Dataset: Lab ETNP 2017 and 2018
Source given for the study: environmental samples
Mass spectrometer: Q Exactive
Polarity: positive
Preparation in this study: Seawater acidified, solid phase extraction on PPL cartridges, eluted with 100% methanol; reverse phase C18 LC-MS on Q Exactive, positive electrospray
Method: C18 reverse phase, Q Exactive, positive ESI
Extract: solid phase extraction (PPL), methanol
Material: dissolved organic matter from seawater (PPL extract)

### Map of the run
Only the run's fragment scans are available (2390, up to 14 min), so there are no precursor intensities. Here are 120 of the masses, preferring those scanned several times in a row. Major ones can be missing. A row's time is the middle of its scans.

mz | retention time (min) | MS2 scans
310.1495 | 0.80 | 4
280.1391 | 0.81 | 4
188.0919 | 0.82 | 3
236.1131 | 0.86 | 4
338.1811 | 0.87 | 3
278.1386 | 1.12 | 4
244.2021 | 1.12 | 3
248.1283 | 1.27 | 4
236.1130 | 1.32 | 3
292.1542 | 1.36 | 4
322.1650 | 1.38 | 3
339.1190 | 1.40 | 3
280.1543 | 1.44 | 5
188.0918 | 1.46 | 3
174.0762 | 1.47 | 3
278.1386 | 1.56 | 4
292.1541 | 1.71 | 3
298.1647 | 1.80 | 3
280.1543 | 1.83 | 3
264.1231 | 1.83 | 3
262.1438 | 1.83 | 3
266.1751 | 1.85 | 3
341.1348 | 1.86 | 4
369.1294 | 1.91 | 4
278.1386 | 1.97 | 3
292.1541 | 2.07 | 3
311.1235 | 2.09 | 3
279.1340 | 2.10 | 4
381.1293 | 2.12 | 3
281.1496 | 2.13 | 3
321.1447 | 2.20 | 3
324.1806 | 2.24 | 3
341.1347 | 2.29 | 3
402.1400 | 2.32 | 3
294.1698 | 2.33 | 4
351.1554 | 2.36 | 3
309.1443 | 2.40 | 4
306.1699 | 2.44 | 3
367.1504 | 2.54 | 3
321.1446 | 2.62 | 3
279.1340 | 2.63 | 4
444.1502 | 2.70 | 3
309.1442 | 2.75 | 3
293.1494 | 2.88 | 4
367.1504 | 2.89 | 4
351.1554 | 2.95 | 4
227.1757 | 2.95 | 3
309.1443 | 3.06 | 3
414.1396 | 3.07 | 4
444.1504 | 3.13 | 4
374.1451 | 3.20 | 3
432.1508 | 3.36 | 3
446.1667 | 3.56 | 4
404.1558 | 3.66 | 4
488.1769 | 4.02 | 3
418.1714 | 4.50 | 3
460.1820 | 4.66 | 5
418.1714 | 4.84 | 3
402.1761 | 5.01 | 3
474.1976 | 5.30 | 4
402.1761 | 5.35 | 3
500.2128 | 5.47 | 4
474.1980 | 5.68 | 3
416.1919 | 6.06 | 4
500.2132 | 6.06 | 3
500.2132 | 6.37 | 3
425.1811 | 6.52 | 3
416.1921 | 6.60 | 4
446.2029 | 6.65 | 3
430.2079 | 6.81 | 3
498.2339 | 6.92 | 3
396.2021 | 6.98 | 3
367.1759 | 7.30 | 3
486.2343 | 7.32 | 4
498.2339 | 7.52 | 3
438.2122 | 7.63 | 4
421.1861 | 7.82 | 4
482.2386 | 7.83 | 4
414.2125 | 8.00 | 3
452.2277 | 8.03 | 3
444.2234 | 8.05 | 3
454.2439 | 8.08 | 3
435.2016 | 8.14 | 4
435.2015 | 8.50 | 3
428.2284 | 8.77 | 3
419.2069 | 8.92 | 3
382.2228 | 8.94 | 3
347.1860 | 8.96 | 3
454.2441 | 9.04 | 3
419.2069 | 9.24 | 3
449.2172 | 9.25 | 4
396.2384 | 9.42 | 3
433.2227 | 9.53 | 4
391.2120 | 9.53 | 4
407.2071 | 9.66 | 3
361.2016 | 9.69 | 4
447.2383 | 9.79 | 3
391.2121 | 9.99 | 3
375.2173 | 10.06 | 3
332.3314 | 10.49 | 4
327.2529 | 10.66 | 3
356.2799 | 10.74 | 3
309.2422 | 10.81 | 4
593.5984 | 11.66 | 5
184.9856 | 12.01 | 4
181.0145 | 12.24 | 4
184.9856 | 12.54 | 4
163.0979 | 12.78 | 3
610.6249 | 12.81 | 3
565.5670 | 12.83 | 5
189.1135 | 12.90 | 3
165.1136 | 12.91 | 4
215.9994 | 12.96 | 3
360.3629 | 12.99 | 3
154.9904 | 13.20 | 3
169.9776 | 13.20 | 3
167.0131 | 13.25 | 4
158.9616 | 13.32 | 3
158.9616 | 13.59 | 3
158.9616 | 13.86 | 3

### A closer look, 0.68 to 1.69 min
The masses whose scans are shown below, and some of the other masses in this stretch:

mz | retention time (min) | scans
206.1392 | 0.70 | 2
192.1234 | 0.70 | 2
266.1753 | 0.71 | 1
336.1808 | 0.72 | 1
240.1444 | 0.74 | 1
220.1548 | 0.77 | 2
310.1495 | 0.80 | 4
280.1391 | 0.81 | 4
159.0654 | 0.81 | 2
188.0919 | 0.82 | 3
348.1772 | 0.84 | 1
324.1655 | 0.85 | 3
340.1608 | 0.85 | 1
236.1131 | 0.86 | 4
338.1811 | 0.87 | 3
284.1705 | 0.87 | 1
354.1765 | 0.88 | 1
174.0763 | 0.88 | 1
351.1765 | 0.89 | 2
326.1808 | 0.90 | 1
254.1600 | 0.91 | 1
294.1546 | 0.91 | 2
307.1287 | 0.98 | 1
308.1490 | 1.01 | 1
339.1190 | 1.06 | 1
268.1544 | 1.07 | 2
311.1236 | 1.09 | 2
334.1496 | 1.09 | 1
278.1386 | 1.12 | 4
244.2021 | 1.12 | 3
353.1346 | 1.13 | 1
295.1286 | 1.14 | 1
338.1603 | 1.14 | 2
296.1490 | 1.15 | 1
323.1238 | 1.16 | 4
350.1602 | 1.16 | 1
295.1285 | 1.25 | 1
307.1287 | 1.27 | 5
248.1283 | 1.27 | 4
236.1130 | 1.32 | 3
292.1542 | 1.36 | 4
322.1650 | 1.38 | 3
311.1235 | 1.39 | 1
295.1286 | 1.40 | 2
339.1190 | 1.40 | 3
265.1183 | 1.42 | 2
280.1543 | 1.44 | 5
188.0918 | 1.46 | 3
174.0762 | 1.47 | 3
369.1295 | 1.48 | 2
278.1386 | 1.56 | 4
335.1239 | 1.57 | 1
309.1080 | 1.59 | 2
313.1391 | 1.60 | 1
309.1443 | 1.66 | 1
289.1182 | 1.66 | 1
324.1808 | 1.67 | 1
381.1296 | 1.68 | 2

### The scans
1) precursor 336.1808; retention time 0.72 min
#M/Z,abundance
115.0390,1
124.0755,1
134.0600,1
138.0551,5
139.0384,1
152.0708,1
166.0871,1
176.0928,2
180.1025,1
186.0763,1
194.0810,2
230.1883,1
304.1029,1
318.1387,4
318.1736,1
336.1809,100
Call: Tentative composition C18H26NO5+. (p = 0.68).
Peak formulas, by exact mass:
  115.0390 C5H7O3+
  124.0755 C7H10NO+
  134.0600 C8H8NO+
  138.0551 C7H8NO2+
  139.0384 C7H7O3+
  152.0708 C8H10NO2+
  166.0871 C9H12NO2+
  176.0928 C7H14NO4+
  180.1025 C10H14NO2+
  186.0763 C8H12NO4+
  194.0810 C10H12NO3+
  336.1809 C18H26NO5+ (precursor)

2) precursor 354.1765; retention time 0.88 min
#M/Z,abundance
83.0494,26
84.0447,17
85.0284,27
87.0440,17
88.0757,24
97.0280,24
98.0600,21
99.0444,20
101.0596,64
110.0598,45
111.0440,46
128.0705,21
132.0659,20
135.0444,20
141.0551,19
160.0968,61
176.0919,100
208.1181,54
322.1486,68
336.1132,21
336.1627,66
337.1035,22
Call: Mass differences fit C6H10O4 to 208.1181. By mass alone: 160.0968 C7H14NO3+, 141.0551 C7H9O3+, 132.0659 C5H10NO3+, 128.0705 C6H10NO2+, 111.0440 C6H7O2+, 101.0596 C5H9O2+, 99.0444 C5H7O2+, 98.0600 C5H8NO+, 88.0757 C4H10NO+, 87.0440 C4H7O2+, 85.0284 C4H5O2+, 84.0447 C4H6NO+, 83.0494 C5H7O+. Possible markers: 84.0447 (glutamate or glutamine fragment).

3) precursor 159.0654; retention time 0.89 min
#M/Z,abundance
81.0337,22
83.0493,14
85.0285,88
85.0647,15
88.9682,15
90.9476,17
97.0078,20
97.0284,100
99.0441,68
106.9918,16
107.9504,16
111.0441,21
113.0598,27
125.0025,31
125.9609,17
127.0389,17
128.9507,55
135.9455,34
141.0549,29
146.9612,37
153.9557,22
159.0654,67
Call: Composition C7H11O4+; not identified further. (p = 1.00).
Peak formulas, by exact mass:
  81.0337 C5H5O+
  83.0493 C5H7O+
  85.0285 C4H5O2+
  85.0647 C5H9O+
  97.0284 C5H5O2+
  99.0441 C5H7O2+
  111.0441 C6H7O2+
  113.0598 C6H9O2+
  127.0389 C6H7O3+
  141.0549 C7H9O3+
  159.0654 C7H11O4+ (precursor)

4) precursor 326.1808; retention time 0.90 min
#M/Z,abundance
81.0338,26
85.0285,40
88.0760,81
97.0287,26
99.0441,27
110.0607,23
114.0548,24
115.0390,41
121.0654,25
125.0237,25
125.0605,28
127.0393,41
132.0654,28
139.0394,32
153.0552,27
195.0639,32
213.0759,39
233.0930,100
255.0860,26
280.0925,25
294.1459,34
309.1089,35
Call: Tentative composition C13H28NO8+. The call may need more than this one scan. (p = 0.56).
Peak formulas, by exact mass:
  81.0338 C5H5O+
  85.0285 C4H5O2+
  97.0287 C5H5O2+
  99.0441 C5H7O2+
  115.0390 C5H7O3+
  121.0654 C8H9O+
  125.0237 C6H5O3+
  125.0605 C7H9O2+
  127.0393 C6H7O3+
  139.0394 C7H7O3+
  153.0552 C8H9O3+
  213.0759 C10H13O5+

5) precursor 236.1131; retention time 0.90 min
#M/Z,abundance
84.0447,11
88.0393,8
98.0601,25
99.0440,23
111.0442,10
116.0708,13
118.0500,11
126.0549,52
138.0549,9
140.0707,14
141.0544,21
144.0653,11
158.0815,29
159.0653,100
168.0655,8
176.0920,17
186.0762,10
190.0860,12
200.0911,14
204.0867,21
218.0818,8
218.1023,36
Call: C9H18NO6+; most likely C9H17NO6 as [M+H]+. No structure assigned. (p = 0.87).
Peak formulas, by exact mass:
  84.0447 C4H6NO+
  88.0393 C3H6NO2+
  98.0601 C5H8NO+
  99.0440 C5H7O2+
  111.0442 C6H7O2+
  116.0708 C5H10NO2+
  118.0500 C4H8NO3+
  126.0549 C6H8NO2+
  138.0549 C7H8NO2+
  140.0707 C7H10NO2+
  141.0544 C7H9O3+
  144.0653 C6H10NO3+
  158.0815 C7H12NO3+
  159.0653 C7H11O4+
  168.0655 C8H10NO3+
  176.0920 C7H14NO4+
  186.0762 C8H12NO4+
  200.0911 C9H14NO4+
  204.0867 C8H14NO5+
  218.1023 C9H16NO5+

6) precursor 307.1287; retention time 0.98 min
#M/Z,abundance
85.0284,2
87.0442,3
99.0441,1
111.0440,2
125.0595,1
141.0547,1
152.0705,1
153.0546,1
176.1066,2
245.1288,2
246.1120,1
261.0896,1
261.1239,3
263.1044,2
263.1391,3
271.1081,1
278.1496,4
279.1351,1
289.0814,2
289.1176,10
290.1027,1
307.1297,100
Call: Composition C15H19N2O5+; not identified further. (p = 0.95).
Peak formulas, by exact mass:
  85.0284 C4H5O2+
  87.0442 C4H7O2+
  99.0441 C5H7O2+
  111.0440 C6H7O2+
  125.0595 C7H9O2+
  141.0547 C7H9O3+
  152.0705 C8H10NO2+
  153.0546 C8H9O3+
  176.1066 C11H14NO+
  245.1288 C14H17N2O2+
  246.1120 C14H16NO3+
  261.1239 C14H17N2O3+
  263.1391 C14H19N2O3+
  271.1081 C15H15N2O3+
  279.1351 C14H19N2O4+
  289.1176 C15H17N2O4+
  290.1027 C15H16NO5+
  307.1297 C15H19N2O5+ (precursor)

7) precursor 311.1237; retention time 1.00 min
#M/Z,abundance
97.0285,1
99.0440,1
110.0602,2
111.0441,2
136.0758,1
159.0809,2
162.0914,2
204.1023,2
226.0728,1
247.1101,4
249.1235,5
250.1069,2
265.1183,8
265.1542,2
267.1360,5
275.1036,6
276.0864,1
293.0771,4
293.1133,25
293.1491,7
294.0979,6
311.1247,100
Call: C14H19N2O6+; most likely C14H18N2O6 as [M+H]+. No structure assigned. (p = 0.85).
Peak formulas, by exact mass:
  97.0285 C5H5O2+
  99.0440 C5H7O2+
  110.0602 C6H8NO+
  111.0441 C6H7O2+
  136.0758 C8H10NO+
  159.0809 C11H11O+
  162.0914 C10H12NO+
  204.1023 C12H14NO2+
  249.1235 C13H17N2O3+
  250.1069 C13H16NO4+
  265.1183 C13H17N2O4+
  275.1036 C14H15N2O4+
  276.0864 C14H14NO5+
  293.1133 C14H17N2O5+
  294.0979 C14H16NO6+
  311.1247 C14H19N2O6+ (precursor)

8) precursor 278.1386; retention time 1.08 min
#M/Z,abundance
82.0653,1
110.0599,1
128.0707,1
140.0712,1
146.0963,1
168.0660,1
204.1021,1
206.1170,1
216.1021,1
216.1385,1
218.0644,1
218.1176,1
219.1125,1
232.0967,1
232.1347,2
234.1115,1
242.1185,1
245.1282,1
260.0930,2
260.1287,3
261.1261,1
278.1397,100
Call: Composition C15H20NO4+; not identified further. (p = 0.97).
Peak formulas, by exact mass:
  82.0653 C5H8N+
  110.0599 C6H8NO+
  128.0707 C6H10NO2+
  140.0712 C7H10NO2+
  146.0963 C10H12N+
  168.0660 C8H10NO3+
  204.1021 C12H14NO2+
  206.1170 C12H16NO2+
  216.1021 C13H14NO2+
  216.1385 C14H18NO+
  218.1176 C13H16NO2+
  232.0967 C13H14NO3+
  234.1115 C13H16NO3+
  242.1185 C15H16NO2+
  260.1287 C15H18NO3+
  278.1397 C15H20NO4+ (precursor)

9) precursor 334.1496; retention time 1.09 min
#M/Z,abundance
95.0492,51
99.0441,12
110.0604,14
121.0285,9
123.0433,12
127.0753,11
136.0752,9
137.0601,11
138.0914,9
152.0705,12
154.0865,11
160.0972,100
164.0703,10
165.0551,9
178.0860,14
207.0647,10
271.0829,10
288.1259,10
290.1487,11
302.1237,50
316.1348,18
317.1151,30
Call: Tentative composition C14H24NO8+. (p = 0.63).
Peak formulas, by exact mass:
  95.0492 C6H7O+
  99.0441 C5H7O2+
  110.0604 C6H8NO+
  121.0285 C7H5O2+
  123.0433 C7H7O2+
  127.0753 C7H11O2+
  136.0752 C8H10NO+
  137.0601 C8H9O2+
  138.0914 C8H12NO+
  152.0705 C8H10NO2+
  154.0865 C8H12NO2+
  160.0972 C7H14NO3+
  164.0703 C9H10NO2+
  165.0551 C9H9O3+
  178.0860 C10H12NO2+
  207.0647 C11H11O4+
  302.1237 C13H20NO7+

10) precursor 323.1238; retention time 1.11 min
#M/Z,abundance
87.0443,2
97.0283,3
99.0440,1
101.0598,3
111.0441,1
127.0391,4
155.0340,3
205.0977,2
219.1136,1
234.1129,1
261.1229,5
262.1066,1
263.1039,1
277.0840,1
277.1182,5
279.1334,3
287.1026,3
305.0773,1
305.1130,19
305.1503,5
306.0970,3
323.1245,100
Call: Composition C15H19N2O6+; not identified further. (p = 1.00).
Peak formulas, by exact mass:
  87.0443 C4H7O2+
  97.0283 C5H5O2+
  99.0440 C5H7O2+
  101.0598 C5H9O2+
  111.0441 C6H7O2+
  127.0391 C6H7O3+
  155.0340 C7H7O4+
  205.0977 C11H13N2O2+
  219.1136 C12H15N2O2+
  234.1129 C13H16NO3+
  261.1229 C14H17N2O3+
  262.1066 C14H16NO4+
  263.1039 C13H15N2O4+
  277.1182 C14H17N2O4+
  279.1334 C14H19N2O4+
  287.1026 C15H15N2O4+
  305.1130 C15H17N2O5+
  306.0970 C15H16NO6+
  323.1245 C15H19N2O6+ (precursor)

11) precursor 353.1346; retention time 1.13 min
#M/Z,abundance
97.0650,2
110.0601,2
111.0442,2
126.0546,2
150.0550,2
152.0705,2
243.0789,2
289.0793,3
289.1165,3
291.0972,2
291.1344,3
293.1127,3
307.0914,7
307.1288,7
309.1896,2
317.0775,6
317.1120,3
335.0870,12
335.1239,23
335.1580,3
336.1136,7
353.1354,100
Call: Composition C16H21N2O7+; not identified further. (p = 0.93).
Peak formulas, by exact mass:
  97.0650 C6H9O+
  110.0601 C6H8NO+
  111.0442 C6H7O2+
  126.0546 C6H8NO2+
  150.0550 C8H8NO2+
  152.0705 C8H10NO2+
  289.1165 C12H19NO7+•
  291.0972 C14H15N2O5+
  291.1344 C15H19N2O4+
  293.1127 C14H17N2O5+
  307.0914 C14H15N2O6+
  307.1288 C15H19N2O5+
  317.1120 C16H17N2O5+
  335.1239 C16H19N2O6+
  353.1354 C16H21N2O7+ (precursor)

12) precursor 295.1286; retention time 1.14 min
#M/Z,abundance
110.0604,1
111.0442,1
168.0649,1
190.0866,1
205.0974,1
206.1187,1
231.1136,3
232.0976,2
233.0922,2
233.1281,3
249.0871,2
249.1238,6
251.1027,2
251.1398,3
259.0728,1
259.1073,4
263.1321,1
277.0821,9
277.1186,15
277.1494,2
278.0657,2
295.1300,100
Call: Composition C14H19N2O5+; not identified further. (p = 1.00).
Peak formulas, by exact mass:
  110.0604 C6H8NO+
  111.0442 C6H7O2+
  168.0649 C8H10NO3+
  190.0866 C11H12NO2+
  205.0974 C11H13N2O2+
  231.1136 C13H15N2O2+
  232.0976 C13H14NO3+
  233.0922 C12H13N2O3+
  233.1281 C13H17N2O2+
  249.0871 C12H13N2O4+
  249.1238 C13H17N2O3+
  251.1027 C12H15N2O4+
  251.1398 C13H19N2O3+
  259.1073 C14H15N2O3+
  277.1186 C14H17N2O4+
  295.1300 C14H19N2O5+ (precursor)

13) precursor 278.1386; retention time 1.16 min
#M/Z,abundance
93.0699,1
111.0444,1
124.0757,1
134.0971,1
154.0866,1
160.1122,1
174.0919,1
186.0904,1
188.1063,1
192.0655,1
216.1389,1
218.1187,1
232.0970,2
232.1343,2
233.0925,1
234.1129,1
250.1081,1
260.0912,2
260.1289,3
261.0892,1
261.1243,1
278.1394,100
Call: Composition C15H20NO4+; not identified further. (p = 1.00).
Peak formulas, by exact mass:
  93.0699 C7H9+
  111.0444 C6H7O2+
  124.0757 C7H10NO+
  134.0971 C9H12N+
  154.0866 C8H12NO2+
  160.1122 C11H14N+
  174.0919 C11H12NO+
  186.0904 C12H12NO+
  188.1063 C12H14NO+
  192.0655 C10H10NO3+
  216.1389 C14H18NO+
  232.0970 C13H14NO3+
  232.1343 C14H18NO2+
  234.1129 C13H16NO3+
  250.1081 C13H16NO4+
  260.1289 C15H18NO3+
  278.1394 C15H20NO4+ (precursor)

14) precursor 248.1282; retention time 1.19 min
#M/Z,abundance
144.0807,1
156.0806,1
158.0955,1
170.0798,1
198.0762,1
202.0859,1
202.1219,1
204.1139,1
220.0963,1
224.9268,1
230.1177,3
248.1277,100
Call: Composition C14H18NO3+; not identified further. (p = 0.99).
Peak formulas, by exact mass:
  144.0807 C10H10N+
  156.0806 C11H10N+
  158.0955 C11H12N+
  202.0859 C12H12NO2+
  202.1219 C13H16NO+
  204.1139 C13H16O2+•
  220.0963 C12H14NO3+
  230.1177 C14H16NO2+
  248.1277 C14H18NO3+ (precursor)

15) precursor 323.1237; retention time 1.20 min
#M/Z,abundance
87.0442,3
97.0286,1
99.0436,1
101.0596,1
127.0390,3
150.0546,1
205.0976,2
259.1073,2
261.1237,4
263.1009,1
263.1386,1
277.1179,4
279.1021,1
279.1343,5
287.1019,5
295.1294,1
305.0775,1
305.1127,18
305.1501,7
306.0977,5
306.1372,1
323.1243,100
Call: Composition C15H19N2O6+; not identified further. (p = 1.00).
Peak formulas, by exact mass:
  87.0442 C4H7O2+
  97.0286 C5H5O2+
  99.0436 C5H7O2+
  101.0596 C5H9O2+
  127.0390 C6H7O3+
  150.0546 C8H8NO2+
  205.0976 C11H13N2O2+
  259.1073 C14H15N2O3+
  261.1237 C14H17N2O3+
  277.1179 C14H17N2O4+
  279.1343 C14H19N2O4+
  287.1019 C15H15N2O4+
  295.1294 C14H19N2O5+
  305.1127 C15H17N2O5+
  306.0977 C15H16NO6+
  323.1243 C15H19N2O6+ (precursor)

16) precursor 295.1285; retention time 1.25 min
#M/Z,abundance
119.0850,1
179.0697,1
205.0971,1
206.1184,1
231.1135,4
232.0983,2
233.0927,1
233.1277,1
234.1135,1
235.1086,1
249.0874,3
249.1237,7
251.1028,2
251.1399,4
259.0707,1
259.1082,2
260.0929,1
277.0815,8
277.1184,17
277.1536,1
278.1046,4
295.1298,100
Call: Composition C14H19N2O5+; not identified further. (p = 1.00).
Peak formulas, by exact mass:
  119.0850 C9H11+
  179.0697 C10H11O3+
  205.0971 C11H13N2O2+
  206.1184 C12H16NO2+
  231.1135 C13H15N2O2+
  233.0927 C12H13N2O3+
  233.1277 C13H17N2O2+
  234.1135 C13H16NO3+
  235.1086 C12H15N2O3+
  249.0874 C12H13N2O4+
  249.1237 C13H17N2O3+
  251.1028 C12H15N2O4+
  251.1399 C13H19N2O3+
  259.1082 C14H15N2O3+
  260.0929 C14H14NO4+
  277.1184 C14H17N2O4+
  295.1298 C14H19N2O5+ (precursor)

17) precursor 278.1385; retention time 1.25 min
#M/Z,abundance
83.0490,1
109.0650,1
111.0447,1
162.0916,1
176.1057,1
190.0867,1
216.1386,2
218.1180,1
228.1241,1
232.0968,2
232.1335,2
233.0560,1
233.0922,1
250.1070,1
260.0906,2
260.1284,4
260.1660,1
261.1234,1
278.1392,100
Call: Composition C15H20NO4+; not identified further. (p = 1.00).
Peak formulas, by exact mass:
  83.0490 C5H7O+
  109.0650 C7H9O+
  111.0447 C6H7O2+
  162.0916 C10H12NO+
  190.0867 C11H12NO2+
  216.1386 C14H18NO+
  218.1180 C13H16NO2+
  228.1241 C11H18NO4+
  232.0968 C13H14NO3+
  232.1335 C14H18NO2+
  250.1070 C13H16NO4+
  260.1284 C15H18NO3+
  278.1392 C15H20NO4+ (precursor)

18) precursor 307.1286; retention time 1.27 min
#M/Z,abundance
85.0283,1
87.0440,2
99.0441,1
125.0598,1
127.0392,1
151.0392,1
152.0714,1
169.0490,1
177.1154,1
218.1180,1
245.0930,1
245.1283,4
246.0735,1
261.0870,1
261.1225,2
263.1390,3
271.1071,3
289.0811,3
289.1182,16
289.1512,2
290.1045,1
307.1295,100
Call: Composition C15H19N2O5+; not identified further. (p = 0.96).
Peak formulas, by exact mass:
  85.0283 C4H5O2+
  87.0440 C4H7O2+
  99.0441 C5H7O2+
  125.0598 C7H9O2+
  127.0392 C6H7O3+
  151.0392 C8H7O3+
  152.0714 C8H10NO2+
  169.0490 C8H9O4+
  218.1180 C13H16NO2+
  245.0930 C13H13N2O3+
  245.1283 C14H17N2O2+
  261.0870 C13H13N2O4+
  261.1225 C14H17N2O3+
  263.1390 C14H19N2O3+
  271.1071 C15H15N2O3+
  289.1182 C15H17N2O4+
  307.1295 C15H19N2O5+ (precursor)

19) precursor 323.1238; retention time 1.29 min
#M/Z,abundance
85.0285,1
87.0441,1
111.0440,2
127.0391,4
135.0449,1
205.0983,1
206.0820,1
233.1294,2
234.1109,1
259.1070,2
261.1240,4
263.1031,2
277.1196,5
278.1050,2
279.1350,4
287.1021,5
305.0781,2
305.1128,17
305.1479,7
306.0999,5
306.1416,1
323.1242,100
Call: Composition C15H19N2O6+; not identified further. (p = 1.00).
Peak formulas, by exact mass:
  85.0285 C4H5O2+
  87.0441 C4H7O2+
  111.0440 C6H7O2+
  127.0391 C6H7O3+
  135.0449 C8H7O2+
  206.0820 C11H12NO3+
  233.1294 C13H17N2O2+
  259.1070 C14H15N2O3+
  261.1240 C14H17N2O3+
  263.1031 C13H15N2O4+
  277.1196 C14H17N2O4+
  279.1350 C14H19N2O4+
  287.1021 C15H15N2O4+
  305.1128 C15H17N2O5+
  323.1242 C15H19N2O6+ (precursor)

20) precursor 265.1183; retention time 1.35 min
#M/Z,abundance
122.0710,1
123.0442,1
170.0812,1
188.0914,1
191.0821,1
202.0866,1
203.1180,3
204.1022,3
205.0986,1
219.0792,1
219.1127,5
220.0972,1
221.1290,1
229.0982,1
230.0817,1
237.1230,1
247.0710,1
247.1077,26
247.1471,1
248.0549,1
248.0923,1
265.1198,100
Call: Composition C13H17N2O4+; not identified further. (p = 1.00).
Peak formulas, by exact mass:
  170.0812 C8H12NO3+
  188.0914 C8H14NO4+
  203.1180 C12H15N2O+
  204.1022 C12H14NO2+
  219.1127 C12H15N2O2+
  221.1290 C12H17N2O2+
  237.1230 C12H17N2O3+
  247.1077 C13H15N2O3+
  248.0923 C13H14NO4+
  265.1198 C13H17N2O4+ (precursor)

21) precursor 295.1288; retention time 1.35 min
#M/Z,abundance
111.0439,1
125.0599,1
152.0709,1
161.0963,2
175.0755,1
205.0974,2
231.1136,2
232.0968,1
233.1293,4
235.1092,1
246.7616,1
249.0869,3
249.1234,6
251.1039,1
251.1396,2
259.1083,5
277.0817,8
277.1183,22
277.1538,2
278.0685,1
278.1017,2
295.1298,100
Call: Composition C14H19N2O5+; not identified further. (p = 1.00).
Peak formulas, by exact mass:
  111.0439 C6H7O2+
  125.0599 C7H9O2+
  152.0709 C8H10NO2+
  161.0963 C11H13O+
  175.0755 C11H11O2+
  205.0974 C11H13N2O2+
  231.1136 C13H15N2O2+
  232.0968 C13H14NO3+
  233.1293 C13H17N2O2+
  249.0869 C12H13N2O4+
  249.1234 C13H17N2O3+
  251.1396 C13H19N2O3+
  259.1083 C14H15N2O3+
  277.1183 C14H17N2O4+
  278.1017 C14H16NO5+
  295.1298 C14H19N2O5+ (precursor)

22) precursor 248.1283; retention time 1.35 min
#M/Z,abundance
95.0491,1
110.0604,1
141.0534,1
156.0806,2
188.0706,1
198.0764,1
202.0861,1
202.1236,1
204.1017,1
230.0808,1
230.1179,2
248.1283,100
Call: Composition C14H18NO3+; not identified further. (p = 1.00).
Peak formulas, by exact mass:
  95.0491 C6H7O+
  110.0604 C6H8NO+
  156.0806 C11H10N+
  188.0706 C11H10NO2+
  202.0861 C12H12NO2+
  202.1236 C13H16NO+
  204.1017 C12H14NO2+
  230.1179 C14H16NO2+
  248.1283 C14H18NO3+ (precursor)

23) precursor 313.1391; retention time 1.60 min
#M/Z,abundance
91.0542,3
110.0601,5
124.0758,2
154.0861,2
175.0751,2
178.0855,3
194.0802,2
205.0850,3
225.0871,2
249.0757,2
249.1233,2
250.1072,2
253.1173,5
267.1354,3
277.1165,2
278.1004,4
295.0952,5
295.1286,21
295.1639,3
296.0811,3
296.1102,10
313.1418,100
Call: Mass differences fit H2O to 295.1286, C2H4O2 to 253.1173, CH2O2 + H2O to 249.1233, C8H13NO5 to 110.0601. By mass alone: 154.0861 C8H12NO2+, 124.0758 C7H10NO+, 110.0601 C6H8NO+, 91.0542 C7H7+. Possible markers: 91.0542 (benzyl or tropylium).

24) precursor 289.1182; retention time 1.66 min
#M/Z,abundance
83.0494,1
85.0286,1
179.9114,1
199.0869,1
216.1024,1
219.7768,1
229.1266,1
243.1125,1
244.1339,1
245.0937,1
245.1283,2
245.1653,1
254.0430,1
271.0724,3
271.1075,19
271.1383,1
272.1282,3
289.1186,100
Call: Tentative composition C15H17N2O4+. This ion alone may not settle the call. (p = 0.82).
Peak formulas, by exact mass:
  216.1024 C13H14NO2+
  243.1125 C14H15N2O2+
  245.1283 C14H17N2O2+
  271.1075 C15H15N2O3+
  289.1186 C15H17N2O4+ (precursor)

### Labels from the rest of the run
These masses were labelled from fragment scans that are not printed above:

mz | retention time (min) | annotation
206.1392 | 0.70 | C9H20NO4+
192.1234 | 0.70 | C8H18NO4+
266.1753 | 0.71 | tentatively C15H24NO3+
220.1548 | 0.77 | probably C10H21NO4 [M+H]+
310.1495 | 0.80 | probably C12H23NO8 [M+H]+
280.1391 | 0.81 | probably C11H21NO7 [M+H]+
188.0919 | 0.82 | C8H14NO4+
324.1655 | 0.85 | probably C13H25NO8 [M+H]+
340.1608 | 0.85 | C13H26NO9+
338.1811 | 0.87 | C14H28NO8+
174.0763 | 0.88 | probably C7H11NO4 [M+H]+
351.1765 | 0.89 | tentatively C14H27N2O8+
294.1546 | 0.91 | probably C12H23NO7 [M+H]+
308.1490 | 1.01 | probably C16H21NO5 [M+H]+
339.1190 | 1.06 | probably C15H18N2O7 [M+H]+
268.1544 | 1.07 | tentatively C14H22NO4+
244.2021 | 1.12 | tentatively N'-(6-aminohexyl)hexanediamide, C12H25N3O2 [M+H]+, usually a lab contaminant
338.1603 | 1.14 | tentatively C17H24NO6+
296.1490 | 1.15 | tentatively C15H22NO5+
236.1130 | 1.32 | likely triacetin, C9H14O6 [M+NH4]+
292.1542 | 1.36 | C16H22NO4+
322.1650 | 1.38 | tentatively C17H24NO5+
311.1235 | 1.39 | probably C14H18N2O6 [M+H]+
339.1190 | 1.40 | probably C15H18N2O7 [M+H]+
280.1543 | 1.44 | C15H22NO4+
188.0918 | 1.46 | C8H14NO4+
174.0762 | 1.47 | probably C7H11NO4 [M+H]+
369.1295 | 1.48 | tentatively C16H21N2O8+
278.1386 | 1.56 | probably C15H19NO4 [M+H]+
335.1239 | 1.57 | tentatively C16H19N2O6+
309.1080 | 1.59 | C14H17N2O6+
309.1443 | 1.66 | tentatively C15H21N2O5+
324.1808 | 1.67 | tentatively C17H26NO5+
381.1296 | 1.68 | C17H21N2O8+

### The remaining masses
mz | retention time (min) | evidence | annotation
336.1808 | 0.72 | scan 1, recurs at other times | tentatively C18H26NO5+ (perhaps background, or a peak's tail)
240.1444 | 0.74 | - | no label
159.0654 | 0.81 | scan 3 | C7H11O4+
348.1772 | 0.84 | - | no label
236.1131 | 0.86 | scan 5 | probably C9H17NO6 [M+H]+
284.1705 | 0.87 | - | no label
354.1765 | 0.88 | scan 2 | no label
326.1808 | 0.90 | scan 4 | tentatively C13H28NO8+
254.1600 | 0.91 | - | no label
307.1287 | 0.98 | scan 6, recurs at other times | C15H19N2O5+ (perhaps background, or a peak's tail)
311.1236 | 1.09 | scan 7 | probably C14H18N2O6 [M+H]+
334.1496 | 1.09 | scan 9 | tentatively C14H24NO8+
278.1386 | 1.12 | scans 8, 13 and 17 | C15H20NO4+
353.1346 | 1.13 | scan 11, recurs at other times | C16H21N2O7+ (perhaps background, or a peak's tail)
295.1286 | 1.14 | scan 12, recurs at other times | C14H19N2O5+ (perhaps background, or a peak's tail)
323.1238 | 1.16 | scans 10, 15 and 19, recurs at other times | C15H19N2O6+ (perhaps background, or a peak's tail)
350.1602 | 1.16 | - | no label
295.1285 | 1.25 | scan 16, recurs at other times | C14H19N2O5+ (perhaps background, or a peak's tail)
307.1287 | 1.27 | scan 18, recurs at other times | C15H19N2O5+ (perhaps background, or a peak's tail)
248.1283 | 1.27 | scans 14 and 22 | C14H18NO3+
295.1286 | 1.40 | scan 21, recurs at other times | C14H19N2O5+ (perhaps background, or a peak's tail)
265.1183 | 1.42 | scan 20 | C13H17N2O4+
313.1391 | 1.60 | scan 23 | no label
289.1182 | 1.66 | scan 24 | tentatively C15H17N2O4+